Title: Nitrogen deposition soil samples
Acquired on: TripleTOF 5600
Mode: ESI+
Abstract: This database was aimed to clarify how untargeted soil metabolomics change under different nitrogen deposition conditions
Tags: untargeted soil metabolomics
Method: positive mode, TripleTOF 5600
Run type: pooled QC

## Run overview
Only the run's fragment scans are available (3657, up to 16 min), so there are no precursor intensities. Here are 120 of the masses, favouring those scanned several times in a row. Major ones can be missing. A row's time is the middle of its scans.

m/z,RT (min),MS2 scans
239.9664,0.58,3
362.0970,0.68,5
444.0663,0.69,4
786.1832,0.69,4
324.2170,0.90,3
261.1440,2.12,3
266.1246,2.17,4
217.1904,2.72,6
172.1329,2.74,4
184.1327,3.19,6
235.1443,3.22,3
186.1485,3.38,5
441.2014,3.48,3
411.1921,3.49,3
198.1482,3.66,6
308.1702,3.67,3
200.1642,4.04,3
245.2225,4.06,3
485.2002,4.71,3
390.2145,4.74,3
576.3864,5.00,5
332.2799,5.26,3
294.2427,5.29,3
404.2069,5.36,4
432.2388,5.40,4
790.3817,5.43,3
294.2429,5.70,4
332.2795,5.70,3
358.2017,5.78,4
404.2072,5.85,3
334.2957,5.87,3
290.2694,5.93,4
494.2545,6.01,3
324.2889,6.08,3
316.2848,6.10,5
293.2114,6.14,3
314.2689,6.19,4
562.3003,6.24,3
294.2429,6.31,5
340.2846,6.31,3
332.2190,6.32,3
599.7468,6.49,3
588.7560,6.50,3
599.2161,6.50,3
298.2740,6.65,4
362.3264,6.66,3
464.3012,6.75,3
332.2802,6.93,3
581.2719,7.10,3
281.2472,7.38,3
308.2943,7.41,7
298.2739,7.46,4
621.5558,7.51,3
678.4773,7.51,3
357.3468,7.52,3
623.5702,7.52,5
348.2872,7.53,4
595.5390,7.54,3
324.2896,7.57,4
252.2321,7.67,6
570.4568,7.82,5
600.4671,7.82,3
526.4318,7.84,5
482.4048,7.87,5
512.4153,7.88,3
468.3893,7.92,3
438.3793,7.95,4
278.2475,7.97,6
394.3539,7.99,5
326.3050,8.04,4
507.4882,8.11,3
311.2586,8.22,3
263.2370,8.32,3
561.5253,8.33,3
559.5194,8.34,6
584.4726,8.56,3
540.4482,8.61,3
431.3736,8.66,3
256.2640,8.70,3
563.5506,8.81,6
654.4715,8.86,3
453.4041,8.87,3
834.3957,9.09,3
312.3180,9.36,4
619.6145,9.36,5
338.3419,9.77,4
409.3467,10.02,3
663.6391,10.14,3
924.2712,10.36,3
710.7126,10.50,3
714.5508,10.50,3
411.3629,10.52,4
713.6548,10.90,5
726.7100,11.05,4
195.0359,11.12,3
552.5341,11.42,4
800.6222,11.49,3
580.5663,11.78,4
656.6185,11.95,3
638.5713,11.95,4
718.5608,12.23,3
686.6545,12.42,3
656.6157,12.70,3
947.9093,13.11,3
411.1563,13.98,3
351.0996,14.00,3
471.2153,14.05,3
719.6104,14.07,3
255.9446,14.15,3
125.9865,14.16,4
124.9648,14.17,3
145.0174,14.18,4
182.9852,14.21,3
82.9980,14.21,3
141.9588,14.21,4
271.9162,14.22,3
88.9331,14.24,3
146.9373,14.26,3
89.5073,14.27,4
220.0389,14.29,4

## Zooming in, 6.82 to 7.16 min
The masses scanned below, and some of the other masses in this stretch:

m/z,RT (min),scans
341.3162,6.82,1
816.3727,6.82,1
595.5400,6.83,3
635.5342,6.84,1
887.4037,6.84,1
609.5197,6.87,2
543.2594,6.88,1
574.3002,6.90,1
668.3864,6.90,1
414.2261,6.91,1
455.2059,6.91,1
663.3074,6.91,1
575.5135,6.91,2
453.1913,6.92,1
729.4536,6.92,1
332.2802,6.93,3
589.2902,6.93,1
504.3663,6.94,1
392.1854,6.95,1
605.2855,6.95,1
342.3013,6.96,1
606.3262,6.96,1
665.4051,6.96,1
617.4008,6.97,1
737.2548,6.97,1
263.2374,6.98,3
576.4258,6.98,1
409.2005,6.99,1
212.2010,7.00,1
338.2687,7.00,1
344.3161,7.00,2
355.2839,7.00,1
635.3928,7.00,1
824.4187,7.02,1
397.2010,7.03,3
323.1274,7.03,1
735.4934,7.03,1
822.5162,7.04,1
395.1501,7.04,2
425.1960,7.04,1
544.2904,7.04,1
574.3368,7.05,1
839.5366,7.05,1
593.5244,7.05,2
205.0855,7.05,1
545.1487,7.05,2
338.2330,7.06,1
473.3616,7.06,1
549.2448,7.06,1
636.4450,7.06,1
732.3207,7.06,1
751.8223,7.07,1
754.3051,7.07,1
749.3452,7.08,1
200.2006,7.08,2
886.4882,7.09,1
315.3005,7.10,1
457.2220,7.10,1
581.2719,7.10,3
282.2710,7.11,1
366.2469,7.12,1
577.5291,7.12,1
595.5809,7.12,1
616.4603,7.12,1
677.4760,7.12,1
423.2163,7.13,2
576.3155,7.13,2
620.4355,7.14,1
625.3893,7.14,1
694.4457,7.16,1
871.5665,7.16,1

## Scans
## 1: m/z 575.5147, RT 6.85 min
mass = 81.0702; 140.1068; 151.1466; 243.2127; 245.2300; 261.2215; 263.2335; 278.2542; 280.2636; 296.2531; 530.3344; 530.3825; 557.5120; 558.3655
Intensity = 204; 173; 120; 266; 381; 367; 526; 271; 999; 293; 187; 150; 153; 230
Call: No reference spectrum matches. No formula scored well. Fragments with one fitting formula: 81.0702 C6H9+.

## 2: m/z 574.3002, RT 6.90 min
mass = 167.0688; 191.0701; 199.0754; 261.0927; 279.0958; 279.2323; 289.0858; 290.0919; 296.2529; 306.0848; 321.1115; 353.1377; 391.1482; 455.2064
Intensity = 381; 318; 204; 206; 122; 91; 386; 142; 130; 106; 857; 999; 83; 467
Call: C31H44NO9+; most likely C31H40O9 as [M+NH4]+. No structure assigned.
Structure candidates for C31H40O9 [M+NH4]+, most likely first:
- COc1cc(C2Oc3c(OC)cc(C=CCOC(=O)CC(C)C)cc3C2COC(=O)CC(C)C)cc(OC)c1O (in silico) 16%
- COc1cc(C2Oc3cc(C=CCOC(=O)CC(C)C)cc(C)c3OC2COC(=O)CC(C)C)cc(OC)c1O 3%
- something else 81%
Peak assignments:
- 191.0701 = C11H11O3+
- 199.0754 = C13H11O2+
- 261.0927 = C18H13O2+
- 279.2323 = C18H31O2+
- 289.0858 = C19H13O3+
- 353.1377 = C21H21O5+
- 455.2064 = C26H31O7+

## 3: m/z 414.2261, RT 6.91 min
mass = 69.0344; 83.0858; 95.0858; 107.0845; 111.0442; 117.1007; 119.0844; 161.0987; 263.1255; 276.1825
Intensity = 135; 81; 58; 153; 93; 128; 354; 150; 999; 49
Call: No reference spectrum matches. No formula scored well. Fragments with one fitting formula: 95.0858 C7H11+, 83.0858 C6H11+, 69.0344 C4H5O+.

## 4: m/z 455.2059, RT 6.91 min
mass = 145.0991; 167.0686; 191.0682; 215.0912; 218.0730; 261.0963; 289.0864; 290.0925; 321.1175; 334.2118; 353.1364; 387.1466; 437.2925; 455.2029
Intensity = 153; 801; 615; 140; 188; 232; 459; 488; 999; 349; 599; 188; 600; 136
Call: Best ion formula, uncertain: C26H31O7+. A better scan would help confirm this.

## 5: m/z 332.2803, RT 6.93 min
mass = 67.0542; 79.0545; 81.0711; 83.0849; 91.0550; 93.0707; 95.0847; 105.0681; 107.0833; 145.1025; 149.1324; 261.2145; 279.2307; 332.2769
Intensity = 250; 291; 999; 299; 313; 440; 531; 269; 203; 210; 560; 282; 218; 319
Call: C18H38NO4+; most likely C18H34O4 as [M+NH4]+. No structure assigned.
Peak assignments:
- 67.0542 = C5H7+
- 79.0545 = C6H7+
- 83.0849 = C6H11+
- 91.0550 = C7H7+
- 93.0707 = C7H9+
- 95.0847 = C7H11+
- 149.1324 = C11H17+
- 279.2307 = C18H31O2+
- 332.2769 = precursor

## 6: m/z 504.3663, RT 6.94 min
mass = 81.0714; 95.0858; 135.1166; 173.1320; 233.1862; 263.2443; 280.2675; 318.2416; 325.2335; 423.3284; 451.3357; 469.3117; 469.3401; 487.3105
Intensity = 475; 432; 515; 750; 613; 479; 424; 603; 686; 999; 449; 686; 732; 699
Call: Best ion formula, uncertain: C30H50NO5+. Much of the strong signal is not assigned to this ion.

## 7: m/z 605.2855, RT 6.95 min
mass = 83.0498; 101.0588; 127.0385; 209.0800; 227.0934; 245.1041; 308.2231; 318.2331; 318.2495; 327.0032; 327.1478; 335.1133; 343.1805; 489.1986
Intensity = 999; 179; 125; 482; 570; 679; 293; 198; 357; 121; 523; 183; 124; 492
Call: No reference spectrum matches. No formula scored well. Fragments with one fitting formula: 83.0498 C5H7O+.

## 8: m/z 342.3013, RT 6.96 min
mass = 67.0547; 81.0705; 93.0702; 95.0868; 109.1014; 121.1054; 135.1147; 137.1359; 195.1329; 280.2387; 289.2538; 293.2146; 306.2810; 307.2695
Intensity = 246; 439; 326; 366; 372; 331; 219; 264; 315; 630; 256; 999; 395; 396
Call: Best ion formula, uncertain: C20H40NO3+.

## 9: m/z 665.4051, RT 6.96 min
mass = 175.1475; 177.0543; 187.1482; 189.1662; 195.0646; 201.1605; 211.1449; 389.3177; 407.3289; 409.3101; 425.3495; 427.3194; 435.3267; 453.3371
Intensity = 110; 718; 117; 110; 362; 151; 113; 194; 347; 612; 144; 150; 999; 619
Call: C40H57O8+; most likely C40H56O8 as [M+H]+. No structure assigned. Class: Prenol lipids.
Structure candidates for C40H56O8 [M+H]+, most likely first:
- 3-O-trans-Feruloyleuscaphic acid, COc1cc(C=CC(=O)OC2C(O)CC3(C)C(CCC4(C)C3CC=C3C5C(C(=O)O)(CCC(C)C5(C)O)CCC34C)C2(C)C)ccc1O 8%
- COc1cc(C=CC(=O)OCC2(C)C(O)CCC3(C)C2CCC2(C)C3CC=C3C4C(C(=O)O)(CCC(C)C4(C)O)CCC32C)ccc1O 4%
- something else 88%
Peak assignments:
- 175.1475 = C13H19+
- 177.0543 = C10H9O3+
- 187.1482 = C14H19+
- 195.0646 = C10H11O4+
- 389.3177 = C29H41+
- 407.3289 = C29H43O+
- 409.3101 = C28H41O2+
- 427.3194 = C28H43O3+
- 435.3267 = C30H43O2+
- 453.3371 = C30H45O3+

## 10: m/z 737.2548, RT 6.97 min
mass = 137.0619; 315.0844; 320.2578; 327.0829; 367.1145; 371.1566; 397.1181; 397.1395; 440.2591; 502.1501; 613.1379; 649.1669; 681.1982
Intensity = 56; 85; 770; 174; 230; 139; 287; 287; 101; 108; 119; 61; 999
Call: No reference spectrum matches. Candidate ion formulas, none certain: C40H42NaO12+ 0.21.

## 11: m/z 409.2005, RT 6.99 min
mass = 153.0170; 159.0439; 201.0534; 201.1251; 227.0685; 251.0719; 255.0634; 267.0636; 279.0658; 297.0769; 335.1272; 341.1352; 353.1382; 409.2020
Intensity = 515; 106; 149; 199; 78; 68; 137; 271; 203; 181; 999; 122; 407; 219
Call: [M+H]+ of C25H28O5; a weak lead is Abyssinone V, CC(C)=CCc1cc(C2CC(=O)c3c(O)cc(O)cc3O2)cc(CC=C(C)C)c1O or something close to it.
Structure candidates for C25H28O5 [M+H]+, most likely first:
- Abyssinone V, CC(C)=CCc1cc(C2CC(=O)c3c(O)cc(O)cc3O2)cc(CC=C(C)C)c1O 36%
- CC(C)=CCc1cc(C2CC(=O)c3c(O)cc(O)cc3O2)cc2c1OC(C)(C)CC2 5%
- something else 59%
Peak assignments:
- 159.0439 = C10H7O2+
- 201.0534 = C12H9O3+
- 251.0719 = C16H11O3+
- 267.0636 = C16H11O4+
- 279.0658 = C17H11O4+
- 297.0769 = C17H13O5+
- 335.1272 = C21H19O4+
- 353.1382 = C21H21O5+
- 409.2020 = precursor

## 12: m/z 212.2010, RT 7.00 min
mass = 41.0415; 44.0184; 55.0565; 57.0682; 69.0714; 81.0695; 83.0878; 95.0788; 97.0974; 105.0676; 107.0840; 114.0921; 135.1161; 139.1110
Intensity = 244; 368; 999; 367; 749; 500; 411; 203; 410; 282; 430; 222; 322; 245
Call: C13H26NO+; most likely C13H25NO as [M+H]+. No structure assigned. Much of the strong signal is not assigned to this ion.

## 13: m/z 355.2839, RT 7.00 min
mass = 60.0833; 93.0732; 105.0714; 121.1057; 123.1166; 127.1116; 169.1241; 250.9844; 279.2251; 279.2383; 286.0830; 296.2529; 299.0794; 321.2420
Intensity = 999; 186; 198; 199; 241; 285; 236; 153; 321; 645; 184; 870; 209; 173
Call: Best ion formula, uncertain: C21H39O4+. Much of the strong signal is not assigned to this ion.

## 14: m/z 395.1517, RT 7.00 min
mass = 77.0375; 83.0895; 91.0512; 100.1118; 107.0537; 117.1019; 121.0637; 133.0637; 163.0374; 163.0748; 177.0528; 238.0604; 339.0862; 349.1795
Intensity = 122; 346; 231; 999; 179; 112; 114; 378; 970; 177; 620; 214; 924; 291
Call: Best ion formula, uncertain: C23H23O6+. A better scan would help confirm this.

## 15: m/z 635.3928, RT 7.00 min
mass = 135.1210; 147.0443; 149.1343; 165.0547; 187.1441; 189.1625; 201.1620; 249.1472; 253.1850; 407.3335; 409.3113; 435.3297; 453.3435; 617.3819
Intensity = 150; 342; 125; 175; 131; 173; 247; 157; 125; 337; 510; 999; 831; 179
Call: C39H55O7+; most likely C39H54O7 as [M+H]+. No structure assigned.
Peak assignments:
- 147.0443 = C9H7O2+
- 165.0547 = C9H9O3+
- 249.1472 = C15H21O3+
- 407.3335 = C29H43O+
- 409.3113 = C28H41O2+
- 435.3297 = C23H47O7+
- 617.3819 = C39H53O6+

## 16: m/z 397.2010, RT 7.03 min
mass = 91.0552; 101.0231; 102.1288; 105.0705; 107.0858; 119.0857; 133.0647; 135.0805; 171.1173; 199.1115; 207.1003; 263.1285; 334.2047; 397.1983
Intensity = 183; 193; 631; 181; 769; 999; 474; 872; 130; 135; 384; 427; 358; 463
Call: C24H29O5+; most likely C24H28O5 as [M+H]+. No structure assigned.
Peak assignments:
- 91.0552 = C7H7+
- 101.0231 = C4H5O3+
- 105.0705 = C8H9+
- 107.0858 = C8H11+
- 119.0857 = C9H11+
- 133.0647 = C9H9O+
- 135.0805 = C9H11O+
- 171.1173 = C13H15+
- 199.1115 = C14H15O+
- 207.1003 = C12H15O3+
- 263.1285 = C15H19O4+
- 397.1983 = precursor

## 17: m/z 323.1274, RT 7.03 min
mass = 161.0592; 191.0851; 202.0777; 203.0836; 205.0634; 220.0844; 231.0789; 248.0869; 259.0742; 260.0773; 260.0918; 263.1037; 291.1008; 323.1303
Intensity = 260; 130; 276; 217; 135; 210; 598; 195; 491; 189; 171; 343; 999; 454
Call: Composition C20H19O4+; not identified further.
Peak assignments:
- 161.0592 = C10H9O2+
- 191.0851 = C15H11+
- 202.0777 = C16H10+•
- 231.0789 = C17H11O+
- 259.0742 = C18H11O2+
- 291.1008 = C19H15O3+
- 323.1303 = precursor

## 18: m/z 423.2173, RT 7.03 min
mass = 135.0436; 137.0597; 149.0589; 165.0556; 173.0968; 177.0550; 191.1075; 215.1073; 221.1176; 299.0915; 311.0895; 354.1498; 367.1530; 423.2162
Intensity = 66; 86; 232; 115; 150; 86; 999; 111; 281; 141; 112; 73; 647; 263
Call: [M+H]+ of C26H30O5; a weak lead is 1-Methoxyficifolinol, COc1c(CC=C(C)C)c(O)cc2c1C1Oc3cc(O)c(CC=C(C)C)cc3C1CO2 or something close to it.
Structure candidates for C26H30O5 [M+H]+, most likely first:
- 1-Methoxyficifolinol, COc1c(CC=C(C)C)c(O)cc2c1C1Oc3cc(O)c(CC=C(C)C)cc3C1CO2 18%
- COc1c2c(cc(O)c1CC=C(C)C)OCC(c1ccc(O)c(CC=C(C)C)c1O)=C2 5%
- something else 77%
Peak assignments:
- 135.0436 = C8H7O2+
- 137.0597 = C8H9O2+
- 149.0589 = C9H9O2+
- 165.0556 = C9H9O3+
- 173.0968 = C12H13O+
- 177.0550 = C10H9O3+
- 191.1075 = C12H15O2+
- 215.1073 = C14H15O2+
- 221.1176 = C13H17O3+
- 299.0915 = C17H15O5+
- 311.0895 = C18H15O5+
- 367.1530 = C22H23O5+
- 423.2162 = precursor

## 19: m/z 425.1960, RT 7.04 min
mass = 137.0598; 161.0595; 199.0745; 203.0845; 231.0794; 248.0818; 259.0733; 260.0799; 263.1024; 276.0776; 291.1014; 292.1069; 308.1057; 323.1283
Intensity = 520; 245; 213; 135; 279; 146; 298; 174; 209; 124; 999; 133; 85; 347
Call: C25H29O6+; most likely C25H28O6 as [M+H]+. No structure assigned.
Structure candidates for C25H30O7 [M+H-H2O]+, most likely first:
- COc1cc(C2Oc3c(OC)cc(C=CCO)cc3C2COC(=O)CC(C)C)ccc1O (in silico) 11%
- something else 89%
Peak assignments:
- 137.0598 = C8H9O2+
- 161.0595 = C10H9O2+
- 199.0745 = C13H11O2+
- 203.0845 = C16H11+
- 231.0794 = C17H11O+
- 248.0818 = C17H12O2+•
- 276.0776 = C18H12O3+•
- 291.1014 = C19H15O3+
- 323.1283 = C20H19O4+

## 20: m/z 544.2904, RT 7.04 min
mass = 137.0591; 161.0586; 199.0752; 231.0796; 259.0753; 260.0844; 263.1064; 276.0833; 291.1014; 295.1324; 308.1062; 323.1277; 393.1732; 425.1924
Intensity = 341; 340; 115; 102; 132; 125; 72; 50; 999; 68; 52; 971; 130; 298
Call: C30H42NO8+; most likely C30H38O8 as [M+NH4]+. No structure assigned.
Structure candidates for C30H38O8 [M+NH4]+, most likely first:
- COc1cc(C2Oc3c(OC)cc(C=CCOC(=O)CC(C)C)cc3C2COC(=O)CC(C)C)ccc1O 49%
- something else 51%
Peak assignments:
- 137.0591 = C8H9O2+
- 199.0752 = C13H11O2+
- 231.0796 = C17H11O+
- 259.0753 = C18H11O2+
- 260.0844 = C18H12O2+•
- 263.1064 = C18H15O2+
- 291.1014 = C19H15O3+
- 295.1324 = C19H19O3+
- 323.1277 = C20H19O4+

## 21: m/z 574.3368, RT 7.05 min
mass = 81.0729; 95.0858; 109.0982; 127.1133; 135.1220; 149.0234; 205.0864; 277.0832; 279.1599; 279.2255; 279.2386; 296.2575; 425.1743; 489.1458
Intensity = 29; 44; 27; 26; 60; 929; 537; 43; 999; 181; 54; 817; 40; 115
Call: Best ion formula, uncertain: C32H48NO8+. This ion alone may not settle the call.
Peak assignments:
- 95.0858 = C7H11+
- 149.0234 = C8H5O3+
- 205.0864 = C12H13O3+
- 279.1599 = C16H23O4+
- 296.2575 = C18H34NO2+

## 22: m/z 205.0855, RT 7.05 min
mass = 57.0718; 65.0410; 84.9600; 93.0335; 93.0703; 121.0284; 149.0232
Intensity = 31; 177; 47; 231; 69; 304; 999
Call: Composition C12H13O3+; not identified further.
Peak assignments:
- 93.0335 = C6H5O+
- 93.0703 = C7H9+
- 121.0284 = C7H5O2+
- 149.0232 = C8H5O3+

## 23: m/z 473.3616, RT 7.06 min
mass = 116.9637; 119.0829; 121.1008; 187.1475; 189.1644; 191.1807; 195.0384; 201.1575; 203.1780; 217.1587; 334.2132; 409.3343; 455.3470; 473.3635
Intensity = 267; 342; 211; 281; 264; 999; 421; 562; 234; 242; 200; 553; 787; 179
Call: Composition C30H49O4+; not identified further.

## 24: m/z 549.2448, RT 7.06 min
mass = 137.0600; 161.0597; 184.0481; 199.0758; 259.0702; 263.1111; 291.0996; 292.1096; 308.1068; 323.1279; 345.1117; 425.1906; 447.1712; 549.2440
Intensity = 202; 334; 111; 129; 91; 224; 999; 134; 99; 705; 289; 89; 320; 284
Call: Appears at about the same time as scan 20, and together they fit one molecule, C30H38O8, as [M+NH4]+ there and [M+Na]+ here. Tentatively COc1cc(C2Oc3c(OC)cc(C=CCOC(=O)CC(C)C)cc3C2COC(=O)CC(C)C)ccc1O (C30H38O8, [M+Na]+). Class: 2-arylbenzofuran flavonoids. A better scan would help confirm this.
Structure candidates for C30H38O8 [M+Na]+, most likely first:
- COc1cc(C2Oc3c(OC)cc(C=CCOC(=O)CC(C)C)cc3C2COC(=O)CC(C)C)ccc1O 69%
- something else 31%
Peak assignments:
- 137.0600 = C8H9O2+
- 161.0597 = C10H9O2+
- 199.0758 = C13H11O2+
- 291.0996 = C17H16NaO3+
- 292.1096 = C19H16O3+•
- 345.1117 = C20H18NaO4+
- 549.2440 = precursor

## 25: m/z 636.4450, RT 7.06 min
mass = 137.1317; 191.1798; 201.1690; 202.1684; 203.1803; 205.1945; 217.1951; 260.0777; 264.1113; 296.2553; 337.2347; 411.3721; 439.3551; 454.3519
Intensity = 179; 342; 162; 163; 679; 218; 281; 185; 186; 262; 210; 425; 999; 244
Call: Composition C36H62NO8+; not identified further.
Peak assignments:
- 137.1317 = C10H17+
- 191.1798 = C14H23+
- 203.1803 = C15H23+
- 205.1945 = C15H25+
- 217.1951 = C16H25+
- 260.0777 = C10H14NO7+
- 439.3551 = C30H47O2+
- 454.3519 = C26H48NO5+

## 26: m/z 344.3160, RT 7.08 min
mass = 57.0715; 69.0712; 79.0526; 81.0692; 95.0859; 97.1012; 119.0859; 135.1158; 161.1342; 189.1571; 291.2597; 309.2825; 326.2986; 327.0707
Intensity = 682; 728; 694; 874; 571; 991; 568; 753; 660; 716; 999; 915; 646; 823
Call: Best ion formula, uncertain: C20H42NO3+. Much of the strong signal is not assigned to this ion.

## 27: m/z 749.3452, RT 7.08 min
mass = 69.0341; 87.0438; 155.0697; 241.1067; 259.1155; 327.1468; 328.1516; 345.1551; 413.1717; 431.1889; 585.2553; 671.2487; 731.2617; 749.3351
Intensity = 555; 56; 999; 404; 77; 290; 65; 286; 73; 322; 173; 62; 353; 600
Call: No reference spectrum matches. No formula scored well. Fragments with one fitting formula: 87.0438 C4H7O2+, 69.0341 C4H5O+.

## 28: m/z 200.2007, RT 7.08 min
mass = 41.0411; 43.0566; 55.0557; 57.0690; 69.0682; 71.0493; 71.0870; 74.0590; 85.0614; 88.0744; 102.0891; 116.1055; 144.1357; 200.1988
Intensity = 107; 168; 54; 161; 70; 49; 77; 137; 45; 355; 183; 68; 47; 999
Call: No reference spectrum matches. No formula scored well. Fragments with one fitting formula: 74.0590 C3H8NO+, 57.0690 C4H9+.

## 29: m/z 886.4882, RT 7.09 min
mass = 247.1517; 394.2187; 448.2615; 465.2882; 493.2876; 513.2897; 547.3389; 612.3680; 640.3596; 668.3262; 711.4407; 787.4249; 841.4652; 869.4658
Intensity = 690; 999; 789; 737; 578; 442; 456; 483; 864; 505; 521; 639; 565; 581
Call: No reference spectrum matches. No formula scored well. Losses from the precursor: NH3 to 869.4658, CH3NO to 841.4652.

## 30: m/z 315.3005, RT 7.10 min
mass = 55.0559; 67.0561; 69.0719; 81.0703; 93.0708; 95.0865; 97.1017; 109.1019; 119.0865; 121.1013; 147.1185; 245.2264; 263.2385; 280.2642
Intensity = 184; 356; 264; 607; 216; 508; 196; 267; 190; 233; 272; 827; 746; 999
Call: Best ion formula, uncertain: C18H39N2O2+. This ion alone may not settle the call.
Peak assignments:
- 81.0703 = C6H9+
- 93.0708 = C7H9+
- 95.0865 = C7H11+
- 97.1017 = C7H13+
- 109.1019 = C8H13+
- 119.0865 = C9H11+
- 121.1013 = C9H13+
- 280.2642 = C18H34NO+

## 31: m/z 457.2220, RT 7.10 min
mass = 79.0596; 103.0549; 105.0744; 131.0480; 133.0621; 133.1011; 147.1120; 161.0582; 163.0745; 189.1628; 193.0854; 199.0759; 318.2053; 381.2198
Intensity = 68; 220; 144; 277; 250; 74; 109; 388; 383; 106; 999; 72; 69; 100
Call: Best ion formula, uncertain: C26H33O7+. A better scan would help confirm this.
Peak assignments:
- 103.0549 = C8H7+
- 133.1011 = C10H13+
- 163.0745 = C10H11O2+
- 189.1628 = C14H21+
- 193.0854 = C11H13O3+
- 199.0759 = C13H11O2+

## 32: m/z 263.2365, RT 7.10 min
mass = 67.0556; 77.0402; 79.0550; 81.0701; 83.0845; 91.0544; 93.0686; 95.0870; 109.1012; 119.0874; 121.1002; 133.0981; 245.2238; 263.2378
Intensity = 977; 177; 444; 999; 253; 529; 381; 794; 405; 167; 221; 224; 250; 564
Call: Composition C18H31O+; not identified further. A better scan would help confirm this.

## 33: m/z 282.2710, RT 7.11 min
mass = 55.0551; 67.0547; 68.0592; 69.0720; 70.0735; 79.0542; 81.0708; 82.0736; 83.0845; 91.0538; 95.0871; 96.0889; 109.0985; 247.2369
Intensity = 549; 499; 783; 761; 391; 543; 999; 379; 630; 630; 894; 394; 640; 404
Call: Best ion formula, uncertain: C18H34NO+. What was isolated is the M+2 isotope of that ion.

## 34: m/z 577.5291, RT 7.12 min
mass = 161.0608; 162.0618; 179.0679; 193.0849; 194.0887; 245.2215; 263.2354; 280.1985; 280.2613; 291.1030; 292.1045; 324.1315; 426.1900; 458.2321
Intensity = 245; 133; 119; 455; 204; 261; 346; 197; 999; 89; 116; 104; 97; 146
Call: Best ion formula, uncertain: C36H69N2O3+. This ion alone may not settle the call.

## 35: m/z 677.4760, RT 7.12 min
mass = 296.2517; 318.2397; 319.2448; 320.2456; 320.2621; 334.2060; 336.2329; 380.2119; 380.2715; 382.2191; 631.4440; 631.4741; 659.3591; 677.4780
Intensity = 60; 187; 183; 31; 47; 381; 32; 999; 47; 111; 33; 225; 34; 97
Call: Best ion formula, uncertain: C38H65N2O8+. This ion alone may not settle the call.

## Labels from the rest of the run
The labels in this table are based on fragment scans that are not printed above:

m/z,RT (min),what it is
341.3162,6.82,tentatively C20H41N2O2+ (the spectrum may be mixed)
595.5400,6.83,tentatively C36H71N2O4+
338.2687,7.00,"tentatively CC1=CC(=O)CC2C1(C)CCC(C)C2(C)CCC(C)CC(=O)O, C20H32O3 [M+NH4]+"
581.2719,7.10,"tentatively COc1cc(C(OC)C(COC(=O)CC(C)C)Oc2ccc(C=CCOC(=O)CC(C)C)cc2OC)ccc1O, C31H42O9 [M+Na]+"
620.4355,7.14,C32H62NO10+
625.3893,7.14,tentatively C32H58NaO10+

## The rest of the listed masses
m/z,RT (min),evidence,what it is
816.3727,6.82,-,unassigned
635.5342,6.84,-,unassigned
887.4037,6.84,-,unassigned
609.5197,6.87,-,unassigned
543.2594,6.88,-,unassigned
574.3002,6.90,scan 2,probably C31H40O9 [M+NH4]+
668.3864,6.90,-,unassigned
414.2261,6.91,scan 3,unassigned
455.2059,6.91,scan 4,tentatively C26H31O7+
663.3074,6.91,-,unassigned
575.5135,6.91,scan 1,unassigned
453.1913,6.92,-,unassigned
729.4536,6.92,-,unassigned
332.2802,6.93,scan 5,probably C18H34O4 [M+NH4]+
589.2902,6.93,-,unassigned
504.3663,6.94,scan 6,tentatively C30H50NO5+ (the spectrum may be mixed)
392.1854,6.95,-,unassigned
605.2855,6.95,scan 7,unassigned
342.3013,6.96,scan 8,tentatively C20H40NO3+
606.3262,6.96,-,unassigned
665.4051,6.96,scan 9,probably C40H56O8 [M+H]+
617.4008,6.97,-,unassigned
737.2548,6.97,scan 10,unassigned
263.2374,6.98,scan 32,probably C18H31O+
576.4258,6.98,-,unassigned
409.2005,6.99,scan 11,"tentatively Abyssinone V or an isomer, C25H28O5 [M+H]+"
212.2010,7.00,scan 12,probably C13H25NO [M+H]+ (the spectrum may be mixed)
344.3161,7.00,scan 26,tentatively C20H42NO3+ (the spectrum may be mixed)
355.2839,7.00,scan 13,tentatively C21H39O4+ (the spectrum may be mixed)
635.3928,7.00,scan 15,probably C39H54O7 [M+H]+
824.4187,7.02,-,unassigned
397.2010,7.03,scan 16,probably C24H28O5 [M+H]+
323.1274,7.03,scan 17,C20H19O4+
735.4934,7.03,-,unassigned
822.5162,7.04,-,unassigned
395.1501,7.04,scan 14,tentatively C23H23O6+
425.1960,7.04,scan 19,probably C25H28O6 [M+H]+
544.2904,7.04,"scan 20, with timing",probably [M+NH4]+ of the molecule that gives 549.2448 (C30H38O8)
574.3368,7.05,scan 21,tentatively C32H48NO8+
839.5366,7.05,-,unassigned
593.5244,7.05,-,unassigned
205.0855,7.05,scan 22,C12H13O3+
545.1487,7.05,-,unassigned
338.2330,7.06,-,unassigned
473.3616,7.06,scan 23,probably C30H49O4+
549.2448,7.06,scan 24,"tentatively COc1cc(C2Oc3c(OC)cc(C=CCOC(=O)CC(C)C)cc3C2COC(=O)CC(C)C)ccc1O, C30H38O8 [M+Na]+"
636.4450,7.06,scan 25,C36H62NO8+
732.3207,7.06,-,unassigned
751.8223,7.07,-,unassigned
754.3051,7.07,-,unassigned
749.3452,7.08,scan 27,unassigned
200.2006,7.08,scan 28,unassigned
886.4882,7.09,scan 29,unassigned
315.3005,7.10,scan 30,tentatively C18H39N2O2+
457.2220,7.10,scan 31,tentatively C26H33O7+
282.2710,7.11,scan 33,perhaps an isotope peak of C18H34NO+
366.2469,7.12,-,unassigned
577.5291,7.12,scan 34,tentatively C36H69N2O3+
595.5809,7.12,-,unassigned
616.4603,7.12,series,"likely a PEG-type polymer or detergent, in a series with steps of C2H4O"
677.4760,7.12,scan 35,tentatively C38H65N2O8+
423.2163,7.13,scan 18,"tentatively 1-Methoxyficifolinol or an isomer, C26H30O5 [M+H]+"
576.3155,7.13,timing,probably [M+NH4]+ of the molecule that gives 581.2719 (C31H42O9)
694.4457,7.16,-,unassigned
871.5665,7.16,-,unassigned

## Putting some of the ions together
- At 7.06 min, 2 masses probably come from one molecule, tentatively COc1cc(C2Oc3c(OC)cc(C=CCOC(=O)CC(C)C)cc3C2COC(=O)CC(C)C)ccc1O (C30H38O8): 549.2448 [M+Na]+ and 544.2904 [M+NH4]+.
- At 7.10 min, 2 masses probably come from one molecule, tentatively COc1cc(C(OC)C(COC(=O)CC(C)C)Oc2ccc(C=CCOC(=O)CC(C)C)cc2OC)ccc1O (C31H42O9): 581.2719 [M+Na]+ and 576.3155 [M+NH4]+.